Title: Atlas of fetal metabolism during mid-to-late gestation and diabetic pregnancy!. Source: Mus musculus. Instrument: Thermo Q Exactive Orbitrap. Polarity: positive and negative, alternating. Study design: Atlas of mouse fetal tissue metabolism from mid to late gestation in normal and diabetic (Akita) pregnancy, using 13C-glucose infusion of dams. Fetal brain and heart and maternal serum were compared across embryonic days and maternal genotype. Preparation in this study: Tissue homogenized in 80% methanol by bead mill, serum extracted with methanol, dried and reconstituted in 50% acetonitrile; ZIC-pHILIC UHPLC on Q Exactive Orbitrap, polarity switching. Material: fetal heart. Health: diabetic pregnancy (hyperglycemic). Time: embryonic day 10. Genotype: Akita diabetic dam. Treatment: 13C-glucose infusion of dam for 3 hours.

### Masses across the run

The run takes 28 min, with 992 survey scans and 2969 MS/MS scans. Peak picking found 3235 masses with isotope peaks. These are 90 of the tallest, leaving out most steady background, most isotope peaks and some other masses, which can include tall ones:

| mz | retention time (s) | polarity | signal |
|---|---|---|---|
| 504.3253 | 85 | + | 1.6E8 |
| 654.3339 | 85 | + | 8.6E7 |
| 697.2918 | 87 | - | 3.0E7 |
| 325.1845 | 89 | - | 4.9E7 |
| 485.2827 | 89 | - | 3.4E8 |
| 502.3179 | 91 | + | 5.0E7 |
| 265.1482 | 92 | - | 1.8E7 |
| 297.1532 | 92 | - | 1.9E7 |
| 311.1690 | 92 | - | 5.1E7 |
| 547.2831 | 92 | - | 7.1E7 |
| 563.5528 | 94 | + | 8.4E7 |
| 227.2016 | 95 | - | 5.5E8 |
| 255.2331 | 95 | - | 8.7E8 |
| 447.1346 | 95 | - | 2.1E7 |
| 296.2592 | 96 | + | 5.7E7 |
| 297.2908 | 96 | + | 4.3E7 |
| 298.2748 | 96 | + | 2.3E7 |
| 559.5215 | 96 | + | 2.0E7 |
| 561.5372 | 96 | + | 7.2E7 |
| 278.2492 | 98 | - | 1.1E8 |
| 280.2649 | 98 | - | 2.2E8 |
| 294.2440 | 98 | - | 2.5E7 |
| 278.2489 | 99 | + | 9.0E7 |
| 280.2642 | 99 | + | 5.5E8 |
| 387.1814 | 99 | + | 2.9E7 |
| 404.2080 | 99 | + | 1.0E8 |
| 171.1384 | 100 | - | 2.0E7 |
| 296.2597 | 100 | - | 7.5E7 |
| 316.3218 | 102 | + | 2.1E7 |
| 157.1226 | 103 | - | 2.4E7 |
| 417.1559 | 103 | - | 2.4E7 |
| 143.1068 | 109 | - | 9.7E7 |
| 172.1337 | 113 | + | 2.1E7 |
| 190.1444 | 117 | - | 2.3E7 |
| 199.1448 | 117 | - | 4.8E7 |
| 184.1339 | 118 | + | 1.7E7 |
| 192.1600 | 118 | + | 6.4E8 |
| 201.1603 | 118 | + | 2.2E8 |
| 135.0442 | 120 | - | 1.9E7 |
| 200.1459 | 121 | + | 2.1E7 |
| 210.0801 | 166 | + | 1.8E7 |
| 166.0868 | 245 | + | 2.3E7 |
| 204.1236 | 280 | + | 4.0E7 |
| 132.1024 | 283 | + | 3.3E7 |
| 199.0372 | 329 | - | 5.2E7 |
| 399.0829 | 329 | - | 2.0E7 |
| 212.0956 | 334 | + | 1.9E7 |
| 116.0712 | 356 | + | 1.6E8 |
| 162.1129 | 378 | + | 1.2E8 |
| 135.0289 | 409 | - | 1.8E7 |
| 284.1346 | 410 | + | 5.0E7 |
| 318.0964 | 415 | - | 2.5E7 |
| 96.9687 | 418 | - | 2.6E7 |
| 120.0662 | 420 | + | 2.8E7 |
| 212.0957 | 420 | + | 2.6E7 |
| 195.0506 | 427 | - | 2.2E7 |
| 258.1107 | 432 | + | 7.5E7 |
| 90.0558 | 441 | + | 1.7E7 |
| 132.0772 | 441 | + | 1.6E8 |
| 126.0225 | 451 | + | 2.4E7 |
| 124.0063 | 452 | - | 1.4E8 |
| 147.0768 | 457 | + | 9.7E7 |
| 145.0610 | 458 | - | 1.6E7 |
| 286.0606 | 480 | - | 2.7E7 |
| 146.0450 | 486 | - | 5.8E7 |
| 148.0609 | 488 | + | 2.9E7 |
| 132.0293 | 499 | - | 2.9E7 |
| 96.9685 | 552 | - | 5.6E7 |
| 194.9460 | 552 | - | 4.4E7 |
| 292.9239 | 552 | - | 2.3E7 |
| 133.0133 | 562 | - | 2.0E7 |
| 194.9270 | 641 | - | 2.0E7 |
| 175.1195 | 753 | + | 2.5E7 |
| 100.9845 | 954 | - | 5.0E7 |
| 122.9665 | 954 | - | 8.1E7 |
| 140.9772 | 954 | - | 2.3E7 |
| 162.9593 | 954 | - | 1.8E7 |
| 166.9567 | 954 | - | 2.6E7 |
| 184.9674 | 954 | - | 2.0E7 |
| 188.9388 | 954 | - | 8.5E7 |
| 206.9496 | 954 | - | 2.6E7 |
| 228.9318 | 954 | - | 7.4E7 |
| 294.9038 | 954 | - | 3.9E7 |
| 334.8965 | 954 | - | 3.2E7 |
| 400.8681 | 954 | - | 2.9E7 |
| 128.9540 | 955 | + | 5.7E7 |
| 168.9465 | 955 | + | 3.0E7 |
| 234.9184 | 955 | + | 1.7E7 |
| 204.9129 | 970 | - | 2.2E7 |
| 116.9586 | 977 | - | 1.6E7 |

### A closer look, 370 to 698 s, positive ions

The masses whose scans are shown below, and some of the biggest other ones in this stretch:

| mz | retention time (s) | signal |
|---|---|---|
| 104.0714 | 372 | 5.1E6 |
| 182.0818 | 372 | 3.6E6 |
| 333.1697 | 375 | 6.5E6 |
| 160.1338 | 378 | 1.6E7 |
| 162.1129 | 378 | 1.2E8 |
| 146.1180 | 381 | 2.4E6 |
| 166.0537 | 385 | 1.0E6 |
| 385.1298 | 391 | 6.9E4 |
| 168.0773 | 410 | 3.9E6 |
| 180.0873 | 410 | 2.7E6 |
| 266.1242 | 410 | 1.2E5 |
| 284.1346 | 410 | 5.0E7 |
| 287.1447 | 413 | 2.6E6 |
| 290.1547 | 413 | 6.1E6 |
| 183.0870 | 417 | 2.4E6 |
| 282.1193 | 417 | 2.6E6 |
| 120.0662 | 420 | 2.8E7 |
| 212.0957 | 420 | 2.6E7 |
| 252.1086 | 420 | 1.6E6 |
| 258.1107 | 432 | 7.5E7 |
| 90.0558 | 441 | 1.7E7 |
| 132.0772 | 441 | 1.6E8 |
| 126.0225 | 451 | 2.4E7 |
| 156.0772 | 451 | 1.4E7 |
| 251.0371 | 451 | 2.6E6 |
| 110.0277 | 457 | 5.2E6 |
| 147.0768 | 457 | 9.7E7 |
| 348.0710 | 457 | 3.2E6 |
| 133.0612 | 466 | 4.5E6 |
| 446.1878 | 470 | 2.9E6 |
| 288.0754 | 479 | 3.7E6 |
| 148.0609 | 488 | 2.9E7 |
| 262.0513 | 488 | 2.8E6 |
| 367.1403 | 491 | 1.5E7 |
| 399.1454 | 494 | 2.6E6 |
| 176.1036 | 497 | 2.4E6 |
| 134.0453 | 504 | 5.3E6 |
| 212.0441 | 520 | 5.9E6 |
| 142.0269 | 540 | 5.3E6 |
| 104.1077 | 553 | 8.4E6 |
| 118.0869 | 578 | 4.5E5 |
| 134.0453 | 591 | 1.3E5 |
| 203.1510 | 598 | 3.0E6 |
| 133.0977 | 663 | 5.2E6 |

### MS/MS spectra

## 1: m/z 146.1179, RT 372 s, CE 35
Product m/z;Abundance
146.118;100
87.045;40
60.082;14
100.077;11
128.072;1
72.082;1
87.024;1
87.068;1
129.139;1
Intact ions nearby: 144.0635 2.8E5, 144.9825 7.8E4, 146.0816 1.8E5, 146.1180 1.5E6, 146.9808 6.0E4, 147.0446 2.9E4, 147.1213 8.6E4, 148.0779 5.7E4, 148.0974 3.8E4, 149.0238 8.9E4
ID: The ion is C7H16NO2+.
Peak formulas, by exact mass: 146.118 = precursor | 100.077 = C5H10NO+ (C2H6O lost) | 87.045 = C4H7O2+ (C3H9N lost) | 60.082 = C3H10N+ (C4H6O2 lost)

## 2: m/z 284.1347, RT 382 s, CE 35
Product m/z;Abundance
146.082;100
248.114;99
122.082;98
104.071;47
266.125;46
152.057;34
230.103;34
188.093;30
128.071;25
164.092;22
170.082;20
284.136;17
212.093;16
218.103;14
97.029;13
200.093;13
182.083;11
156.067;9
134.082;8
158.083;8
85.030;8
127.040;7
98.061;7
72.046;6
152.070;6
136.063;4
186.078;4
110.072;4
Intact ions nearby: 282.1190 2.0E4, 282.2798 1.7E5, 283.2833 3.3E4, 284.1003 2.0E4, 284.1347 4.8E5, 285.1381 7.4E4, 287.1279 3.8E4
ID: Level 3: C10H21NO8 | [M+H]+ | C(O)(C(O)CO)C(O)C(C=O)NCC(O)C(O)CO or isomer.
Peak formulas, by exact mass: 284.136 = precursor | 266.125 = C10H20NO7+ (H2O lost) | 248.114 = C10H18NO6+ (2 H2O lost) | 230.103 = C10H16NO5+ (3 H2O lost) | 218.103 = C9H16NO5+ | 212.093 = C10H14NO4+ | 200.093 = C9H14NO4+ | 188.093 = C8H14NO4+ | 182.083 = C9H12NO3+ | 170.082 = C8H12NO3+ | 164.092 = C6H14NO4+ | 158.083 = C7H12NO3+ | 156.067 = C7H10NO3+ | 146.082 = C6H12NO3+ | 134.082 = C5H12NO3+ | 128.071 = C6H10NO2+ | 127.040 = C6H7O3+ | 122.082 = C4H12NO3+ | 104.071 = C4H10NO2+ | 98.061 = C5H8NO+ | 97.029 = C5H5O2+ | 85.030 = C4H5O2+

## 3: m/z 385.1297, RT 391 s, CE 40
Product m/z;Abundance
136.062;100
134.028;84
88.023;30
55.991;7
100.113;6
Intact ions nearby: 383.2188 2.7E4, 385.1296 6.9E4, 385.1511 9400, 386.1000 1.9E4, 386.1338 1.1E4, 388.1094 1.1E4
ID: [M+H]+ of C14H20N6O5S: S-adenosylhomocysteine, Nc1ncnc2c1ncn2C1OC(CSCCC(N)C(=O)O)C(O)C1O. Class: 5'-deoxyribonucleosides.
Peak formulas, by exact mass: 136.062 = C5H6N5+ protonated adenine | 134.028 = C4H8NO2S+ (piece *SCCC(N)C(=O)O) | 100.113 = C6H14N+ | 88.023 = C3H6NS+
Ranked candidates for C14H20N6O5S [M+H]+: S-adenosylhomocysteine, Nc1ncnc2c1ncn2C1OC(CSCCC(N)C(=O)O)C(O)C1O, p=0.91 | something else, p=0.09

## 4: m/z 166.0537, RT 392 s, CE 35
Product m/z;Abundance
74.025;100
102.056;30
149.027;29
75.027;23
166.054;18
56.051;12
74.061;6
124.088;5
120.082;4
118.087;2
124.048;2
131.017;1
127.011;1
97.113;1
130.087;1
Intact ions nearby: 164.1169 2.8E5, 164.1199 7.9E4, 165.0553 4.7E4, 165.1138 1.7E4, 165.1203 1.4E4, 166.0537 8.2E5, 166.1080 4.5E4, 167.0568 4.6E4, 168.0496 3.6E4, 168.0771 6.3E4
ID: C5H11NO3S, seen as [M+H]+. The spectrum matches Methionine sulfoxide, O=C(O)C(N)CCS(C)=O (MSI level 2). Belongs to Carboxylic acids and derivatives.
Peak formulas, by exact mass: 166.054 = precursor | 149.027 = C5H9O3S+ (NH3 lost) | 131.017 = C5H7O2S+ (H2O + NH3 lost) | 102.056 = C4H8NO2+ (piece *CCC(N)C(=O)O) | 74.061 = C3H8NO+ (C2H4O2S lost) | 74.025 = C2H4NO2+ (C3H8OS lost) | 56.051 = C3H6N+

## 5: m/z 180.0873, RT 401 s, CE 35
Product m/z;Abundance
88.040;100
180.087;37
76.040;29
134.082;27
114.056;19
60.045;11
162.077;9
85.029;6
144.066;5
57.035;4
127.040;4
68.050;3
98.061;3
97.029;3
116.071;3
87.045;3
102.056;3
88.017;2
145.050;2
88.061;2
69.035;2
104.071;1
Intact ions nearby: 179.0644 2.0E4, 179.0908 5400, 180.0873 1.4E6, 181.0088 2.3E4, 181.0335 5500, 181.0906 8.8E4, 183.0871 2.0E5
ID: C6H14NO5+; most likely C6H13NO5 as [M+H]+. No structure assigned.
Peak formulas, by exact mass: 180.087 = precursor | 162.077 = C6H12NO4+ (H2O lost) | 144.066 = C6H10NO3+ (2 H2O lost) | 134.082 = C5H12NO3+ (CH2O2 lost) | 114.056 = C5H8NO2+ | 88.040 = C3H6NO2+ (C3H8O3 lost) | 85.029 = C4H5O2+ | 76.040 = C2H6NO2+ | 60.045 = C2H6NO+ | 57.035 = C3H5O+
Ranked candidates for C6H13NO5 [M+H]+: 2-(2,3,4-trihydroxybutylamino)acetic acid, O=C(O)CNCC(O)C(O)CO, p=0.42 | Tricine, O=C(O)CNC(CO)(CO)CO, p=0.22 | 2-amino-3-(2,3-dihydroxypropoxy)propanoic acid, NC(COCC(O)CO)C(=O)O, p=0.05 | something else, p=0.31

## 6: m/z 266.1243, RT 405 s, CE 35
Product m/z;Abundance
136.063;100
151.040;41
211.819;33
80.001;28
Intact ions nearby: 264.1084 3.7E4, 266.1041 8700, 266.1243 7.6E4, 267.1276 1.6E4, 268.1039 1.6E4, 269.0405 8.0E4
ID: This mass peaks at the same time as that of scan 2, which has this ion among its fragments, so it may be a piece formed before the scan. Without that clue: The ion is C10H20NO7+. A better scan would help confirm this. Some main peaks are unassigned, so the spectrum may be mixed.

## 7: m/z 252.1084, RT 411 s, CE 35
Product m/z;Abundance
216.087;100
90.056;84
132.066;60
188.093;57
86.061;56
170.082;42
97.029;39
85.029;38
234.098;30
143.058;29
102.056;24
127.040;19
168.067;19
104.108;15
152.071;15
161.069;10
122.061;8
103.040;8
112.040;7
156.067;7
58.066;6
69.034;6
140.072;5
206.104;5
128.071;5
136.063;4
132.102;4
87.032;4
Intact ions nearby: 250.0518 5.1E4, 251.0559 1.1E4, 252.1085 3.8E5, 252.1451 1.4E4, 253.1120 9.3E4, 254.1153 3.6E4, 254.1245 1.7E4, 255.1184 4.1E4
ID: C9H18NO7+; most likely C9H17NO7 as [M+H]+. No structure assigned.
Peak formulas, by exact mass: 234.098 = C9H16NO6+ (H2O lost) | 216.087 = C9H14NO5+ (2 H2O lost) | 206.104 = C8H16NO5+ (CH2O2 lost) | 188.093 = C8H14NO4+ (CH2O2 + H2O lost) | 170.082 = C8H12NO3+ | 168.067 = C8H10NO3+ | 156.067 = C7H10NO3+ | 152.071 = C8H10NO2+ | 132.102 = C6H14NO2+ | 132.066 = C5H10NO3+ | 128.071 = C6H10NO2+ | 127.040 = C6H7O3+ | 122.061 = C7H8NO+ | 112.040 = C5H6NO2+ | 104.108 = C5H14NO+ | 103.040 = C4H7O3+ | 102.056 = C4H8NO2+ | 97.029 = C5H5O2+ | 90.056 = C3H8NO2+ | 86.061 = C4H8NO+ | 85.029 = C4H5O2+ | 69.034 = C4H5O+ | 58.066 = C3H8N+
Ranked candidates for C9H17NO7 [M+H]+: CC(NC(C=O)C(O)C(O)C(O)CO)C(=O)O, p=0.10 | N-(1-deoxy-fructopyranos-1-yl)-alanine betaine, CC(NCC1(O)OCC(O)C(O)C1O)C(=O)O, p=0.06 | N-(1-Deoxy-1-fructosyl)alanine, CC(NCC1(O)OC(CO)C(O)C1O)C(=O)O, p=0.05 | something else, p=0.79

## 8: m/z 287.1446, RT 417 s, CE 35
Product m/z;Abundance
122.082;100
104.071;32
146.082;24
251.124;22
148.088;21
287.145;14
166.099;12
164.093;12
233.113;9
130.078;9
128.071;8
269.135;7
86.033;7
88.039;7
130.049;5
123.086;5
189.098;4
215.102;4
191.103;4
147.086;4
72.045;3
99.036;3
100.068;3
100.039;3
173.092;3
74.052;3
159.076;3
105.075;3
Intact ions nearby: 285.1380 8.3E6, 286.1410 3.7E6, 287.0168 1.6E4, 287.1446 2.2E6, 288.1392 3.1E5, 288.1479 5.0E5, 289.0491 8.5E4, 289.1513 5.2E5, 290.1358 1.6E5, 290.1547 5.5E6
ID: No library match. No formula scored well. Precursor loses 2 H2O to 251.124. Fragments with one fitting formula: 146.082 C6H12NO3+, 122.082 C4H12NO3+, 104.071 C4H10NO2+.

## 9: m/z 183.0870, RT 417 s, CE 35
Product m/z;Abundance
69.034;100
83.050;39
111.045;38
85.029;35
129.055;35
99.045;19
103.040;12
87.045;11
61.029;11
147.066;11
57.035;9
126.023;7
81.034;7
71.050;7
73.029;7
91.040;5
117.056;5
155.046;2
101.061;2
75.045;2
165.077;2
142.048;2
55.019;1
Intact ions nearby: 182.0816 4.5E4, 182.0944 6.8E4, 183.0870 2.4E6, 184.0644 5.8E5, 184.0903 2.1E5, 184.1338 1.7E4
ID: Level 3: C6H14O6 | [M+H]+ | Mannitol or isomer | OCC(O)C(O)C(O)C(O)CO Isomers are not excluded. Belongs to Organic oxygen compounds / Organooxygen compounds.
Peak formulas, by exact mass: 165.077 = C6H13O5+ (H2O lost) | 147.066 = C6H11O4+ (2 H2O lost) | 129.055 = C6H9O3+ (3 H2O lost) | 117.056 = C5H9O3+ | 111.045 = C6H7O2+ | 103.040 = C4H7O3+ | 101.061 = C5H9O2+ | 99.045 = C5H7O2+ | 91.040 = C3H7O3+ (C3H8O3 lost) | 87.045 = C4H7O2+ | 85.029 = C4H5O2+ | 83.050 = C5H7O+ | 81.034 = C5H5O+ | 75.045 = C3H7O2+ | 73.029 = C3H5O2+ | 71.050 = C4H7O+ | 69.034 = C4H5O+ | 61.029 = C2H5O2+ | 57.035 = C3H5O+ | 55.019 = C3H3O+

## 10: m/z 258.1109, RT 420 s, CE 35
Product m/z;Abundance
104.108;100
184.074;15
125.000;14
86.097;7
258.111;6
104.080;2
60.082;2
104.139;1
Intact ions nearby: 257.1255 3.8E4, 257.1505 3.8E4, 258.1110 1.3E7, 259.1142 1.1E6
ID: [M+H]+ of Glycero-3-phosphocholine (C8H20NO6P); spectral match. C(OP(=O)([O-])OCC[N+](C)(C)C)C(O)CO. (Lipids and lipid-like molecules > Glycerophospholipids).
Peak formulas, by exact mass: 258.111 = precursor | 184.074 = C5H15NO4P+ (C3H6O2 lost) | 125.000 = C2H6O4P+ | 104.108 = C5H14NO+ | 86.097 = C5H12N+ | 60.082 = C3H10N+

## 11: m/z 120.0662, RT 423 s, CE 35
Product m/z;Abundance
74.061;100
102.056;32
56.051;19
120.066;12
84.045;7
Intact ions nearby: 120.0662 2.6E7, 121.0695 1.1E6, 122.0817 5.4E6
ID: C4H10NO3+; most likely C4H9NO3 as [M+H]+. No structure assigned. Class: Carboxylic acids and derivatives.
Peak formulas, by exact mass: 120.066 = precursor | 102.056 = C4H8NO2+ (H2O lost) | 84.045 = C4H6NO+ (2 H2O lost) | 74.061 = C3H8NO+ (CH2O2 lost) | 56.051 = C3H6N+ (CH2O2 + H2O lost)
Ranked candidates for C4H9NO3 [M+H]+: threonine, CC(O)C(N)C(=O)O, p=0.16 | something else, p=0.84

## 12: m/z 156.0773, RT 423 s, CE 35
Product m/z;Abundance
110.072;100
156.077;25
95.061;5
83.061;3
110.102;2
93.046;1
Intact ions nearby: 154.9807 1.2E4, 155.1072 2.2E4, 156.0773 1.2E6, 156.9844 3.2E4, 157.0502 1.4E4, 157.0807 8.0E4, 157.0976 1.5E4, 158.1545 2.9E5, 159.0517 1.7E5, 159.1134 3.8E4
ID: [M+H]+ of C6H9N3O2: histidine, NC(Cc1c[nH]cn1)C(=O)O. Class: Carboxylic acids and derivatives.
Peak formulas, by exact mass: 156.077 = precursor | 110.072 = C5H8N3+ histidine immonium | 95.061 = C5H7N2+ (CH3NO2 lost)
Ranked candidates for C6H9N3O2 [M+H]+: histidine, NC(Cc1c[nH]cn1)C(=O)O, p=0.91 | something else, p=0.09

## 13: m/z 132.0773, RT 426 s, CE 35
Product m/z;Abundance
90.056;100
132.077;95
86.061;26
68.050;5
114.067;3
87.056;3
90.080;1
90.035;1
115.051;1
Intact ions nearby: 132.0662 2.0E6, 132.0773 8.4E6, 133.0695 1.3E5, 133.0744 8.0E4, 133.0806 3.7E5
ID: [M+H]+, C4H9N3O2, CN(CC(=O)O)C(=N)N, Creatine [level 2]. (Organic acids and derivatives > Carboxylic acids and derivatives).
Peak formulas, by exact mass: 132.077 = precursor | 115.051 = C4H7N2O2+ (NH3 lost) | 114.067 = C4H8N3O+ (H2O lost) | 90.056 = C3H8NO2+ (CH2N2 lost) | 87.056 = C3H7N2O+ (CH3NO lost)

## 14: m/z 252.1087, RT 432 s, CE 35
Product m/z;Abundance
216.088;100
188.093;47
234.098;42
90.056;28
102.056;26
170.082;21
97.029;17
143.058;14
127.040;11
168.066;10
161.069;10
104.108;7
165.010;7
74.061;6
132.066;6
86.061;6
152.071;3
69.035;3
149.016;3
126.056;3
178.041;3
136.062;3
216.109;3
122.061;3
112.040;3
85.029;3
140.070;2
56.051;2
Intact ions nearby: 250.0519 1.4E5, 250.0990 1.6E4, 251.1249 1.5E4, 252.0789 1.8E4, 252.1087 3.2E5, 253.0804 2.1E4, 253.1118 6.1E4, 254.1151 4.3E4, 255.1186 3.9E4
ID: C9H18NO7+; most likely C9H17NO7 as [M+H]+. No structure assigned. Class: Carboxylic acids and derivatives.
Peak formulas, by exact mass: 234.098 = C9H16NO6+ (H2O lost) | 216.088 = C9H14NO5+ (2 H2O lost) | 188.093 = C8H14NO4+ (CH2O2 + H2O lost) | 170.082 = C8H12NO3+ | 168.066 = C8H10NO3+ | 132.066 = C5H10NO3+ | 127.040 = C6H7O3+ | 104.108 = C5H14NO+ | 102.056 = C4H8NO2+ | 97.029 = C5H5O2+ | 90.056 = C3H8NO2+ | 86.061 = C4H8NO+ | 74.061 = C3H8NO+
Ranked candidates for C9H17NO7 [M+H]+: N-(1-Deoxy-1-fructosyl)alanine, CC(NCC1(O)OC(CO)C(O)C1O)C(=O)O, p=0.17 | N-(1-deoxy-fructopyranos-1-yl)-alanine betaine, CC(NCC1(O)OCC(O)C(O)C1O)C(=O)O, p=0.11 | CC(NCC(=O)C(O)C(O)C(O)CO)C(=O)O, p=0.06 | CC(NC(C=O)C(O)C(O)C(O)CO)C(=O)O, p=0.04 | CC(NC1(CO)OCC(O)C(O)C1O)C(=O)O, p=0.04 | something else, p=0.58

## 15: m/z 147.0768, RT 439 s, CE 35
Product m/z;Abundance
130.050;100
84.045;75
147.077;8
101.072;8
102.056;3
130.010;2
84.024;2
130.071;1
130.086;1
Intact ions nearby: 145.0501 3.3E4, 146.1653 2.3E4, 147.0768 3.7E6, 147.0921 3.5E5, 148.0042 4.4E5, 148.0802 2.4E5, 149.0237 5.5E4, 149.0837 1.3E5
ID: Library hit: Glutamine; C5H10N2O3; [M+H]+; NC(=O)CCC(N)C(=O)O. Class: Carboxylic acids and derivatives.
Peak formulas, by exact mass: 147.077 = precursor | 130.050 = C5H8NO3+ (NH3 lost) | 102.056 = C4H8NO2+ (CH3NO lost) | 101.072 = C4H9N2O+ (CH2O2 lost) | 84.045 = C4H6NO+ (CH5NO2 lost)

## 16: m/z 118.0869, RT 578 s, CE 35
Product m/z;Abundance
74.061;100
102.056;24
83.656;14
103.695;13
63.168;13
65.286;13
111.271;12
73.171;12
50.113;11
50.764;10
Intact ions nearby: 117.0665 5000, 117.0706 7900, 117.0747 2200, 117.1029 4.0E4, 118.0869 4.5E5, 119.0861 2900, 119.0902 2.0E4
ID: The ion is C5H12NO2+.
Peak formulas, by exact mass: 102.056 = C4H8NO2+ (CH4 lost) | 74.061 = C3H8NO+ (C2H4O lost)

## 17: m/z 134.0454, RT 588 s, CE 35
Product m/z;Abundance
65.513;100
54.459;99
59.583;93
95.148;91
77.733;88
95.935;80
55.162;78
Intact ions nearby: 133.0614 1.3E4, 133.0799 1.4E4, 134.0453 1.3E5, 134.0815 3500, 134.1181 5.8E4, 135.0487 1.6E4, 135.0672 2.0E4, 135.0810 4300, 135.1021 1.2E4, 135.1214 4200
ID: The ion is C4H8NO4+. A better scan would help confirm this. Some main peaks are unassigned, so the spectrum may be mixed.

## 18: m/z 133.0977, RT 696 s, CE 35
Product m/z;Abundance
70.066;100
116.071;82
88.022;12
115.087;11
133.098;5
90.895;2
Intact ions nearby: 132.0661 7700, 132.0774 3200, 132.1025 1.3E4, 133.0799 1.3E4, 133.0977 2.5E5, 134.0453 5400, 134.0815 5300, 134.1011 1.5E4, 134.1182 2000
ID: [M+H]+ of C5H12N2O2, probably Ornithine, NCCCC(N)C(=O)O. Class: Carboxylic acids and derivatives.
Peak formulas, by exact mass: 133.098 = precursor | 116.071 = C5H10NO2+ (NH3 lost) | 115.087 = C5H11N2O+ (H2O lost) | 70.066 = C4H8N+ (CH5NO2 lost)
Ranked candidates for C5H12N2O2 [M+H]+: Ornithine, NCCCC(N)C(=O)O, p=0.83 | something else, p=0.17

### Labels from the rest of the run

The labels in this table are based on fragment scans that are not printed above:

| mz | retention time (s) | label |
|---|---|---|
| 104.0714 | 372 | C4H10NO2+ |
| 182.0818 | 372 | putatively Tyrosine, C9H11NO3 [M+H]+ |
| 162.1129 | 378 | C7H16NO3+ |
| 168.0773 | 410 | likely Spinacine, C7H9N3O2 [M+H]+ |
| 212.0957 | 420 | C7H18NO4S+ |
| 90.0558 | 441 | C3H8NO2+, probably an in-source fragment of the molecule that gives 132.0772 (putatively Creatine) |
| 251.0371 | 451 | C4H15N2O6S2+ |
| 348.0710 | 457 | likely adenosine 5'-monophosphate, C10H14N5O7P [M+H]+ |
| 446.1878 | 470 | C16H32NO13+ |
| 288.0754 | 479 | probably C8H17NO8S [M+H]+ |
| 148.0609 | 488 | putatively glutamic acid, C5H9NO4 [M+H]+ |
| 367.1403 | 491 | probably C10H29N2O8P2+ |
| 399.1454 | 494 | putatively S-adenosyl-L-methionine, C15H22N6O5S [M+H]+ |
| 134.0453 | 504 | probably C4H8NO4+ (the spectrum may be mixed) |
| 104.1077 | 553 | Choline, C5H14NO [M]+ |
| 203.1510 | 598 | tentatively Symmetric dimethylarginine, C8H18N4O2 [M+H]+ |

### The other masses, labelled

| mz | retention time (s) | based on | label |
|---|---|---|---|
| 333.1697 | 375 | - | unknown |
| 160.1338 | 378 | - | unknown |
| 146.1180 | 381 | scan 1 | C7H16NO2+ |
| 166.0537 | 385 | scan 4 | putatively Methionine sulfoxide, C5H11NO3S [M+H]+ |
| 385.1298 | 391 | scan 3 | S-adenosylhomocysteine, C14H20N6O5S [M+H]+ |
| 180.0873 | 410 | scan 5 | probably C6H13NO5 [M+H]+ |
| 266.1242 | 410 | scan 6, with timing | C10H20NO7+, probably an in-source fragment of the molecule that gives 284.1346 (tentatively O=CC(NCC(O)C(O)CO)C(O)C(O)C(O)CO or an isomer) |
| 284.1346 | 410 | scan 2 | tentatively O=CC(NCC(O)C(O)CO)C(O)C(O)C(O)CO or an isomer, C10H21NO8 [M+H]+ |
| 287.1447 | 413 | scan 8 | unknown |
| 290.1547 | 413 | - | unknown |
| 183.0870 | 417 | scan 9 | tentatively Mannitol or an isomer, C6H14O6 [M+H]+ |
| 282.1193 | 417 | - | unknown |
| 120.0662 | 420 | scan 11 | probably C4H9NO3 [M+H]+ |
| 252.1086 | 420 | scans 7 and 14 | probably C9H17NO7 [M+H]+ |
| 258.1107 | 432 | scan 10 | putatively Glycero-3-phosphocholine, C8H20NO6P [M+H]+ |
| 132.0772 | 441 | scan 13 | putatively Creatine, C4H9N3O2 [M+H]+ |
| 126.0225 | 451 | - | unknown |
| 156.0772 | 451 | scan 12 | histidine, C6H9N3O2 [M+H]+ |
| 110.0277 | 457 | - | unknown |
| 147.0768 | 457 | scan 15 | putatively Glutamine, C5H10N2O3 [M+H]+ |
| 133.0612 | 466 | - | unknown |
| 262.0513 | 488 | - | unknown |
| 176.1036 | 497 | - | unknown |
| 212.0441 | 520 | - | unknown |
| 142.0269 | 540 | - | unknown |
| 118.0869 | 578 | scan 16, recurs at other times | C5H12NO2+ (perhaps background, or a peak's tail) |
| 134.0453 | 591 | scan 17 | probably C4H8NO4+ (the spectrum may be mixed) |
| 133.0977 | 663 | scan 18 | likely Ornithine, C5H12N2O2 [M+H]+ |

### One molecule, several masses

- At 410 s, 2 masses probably come from one molecule, tentatively O=CC(NCC(O)C(O)CO)C(O)C(O)C(O)CO or an isomer (C10H21NO8): 284.1346 [M+H]+ and 266.1242 fragment.
- At 441 s, 2 masses probably come from one molecule, putatively Creatine (C4H9N3O2): 132.0772 [M+H]+ and 90.0558 fragment.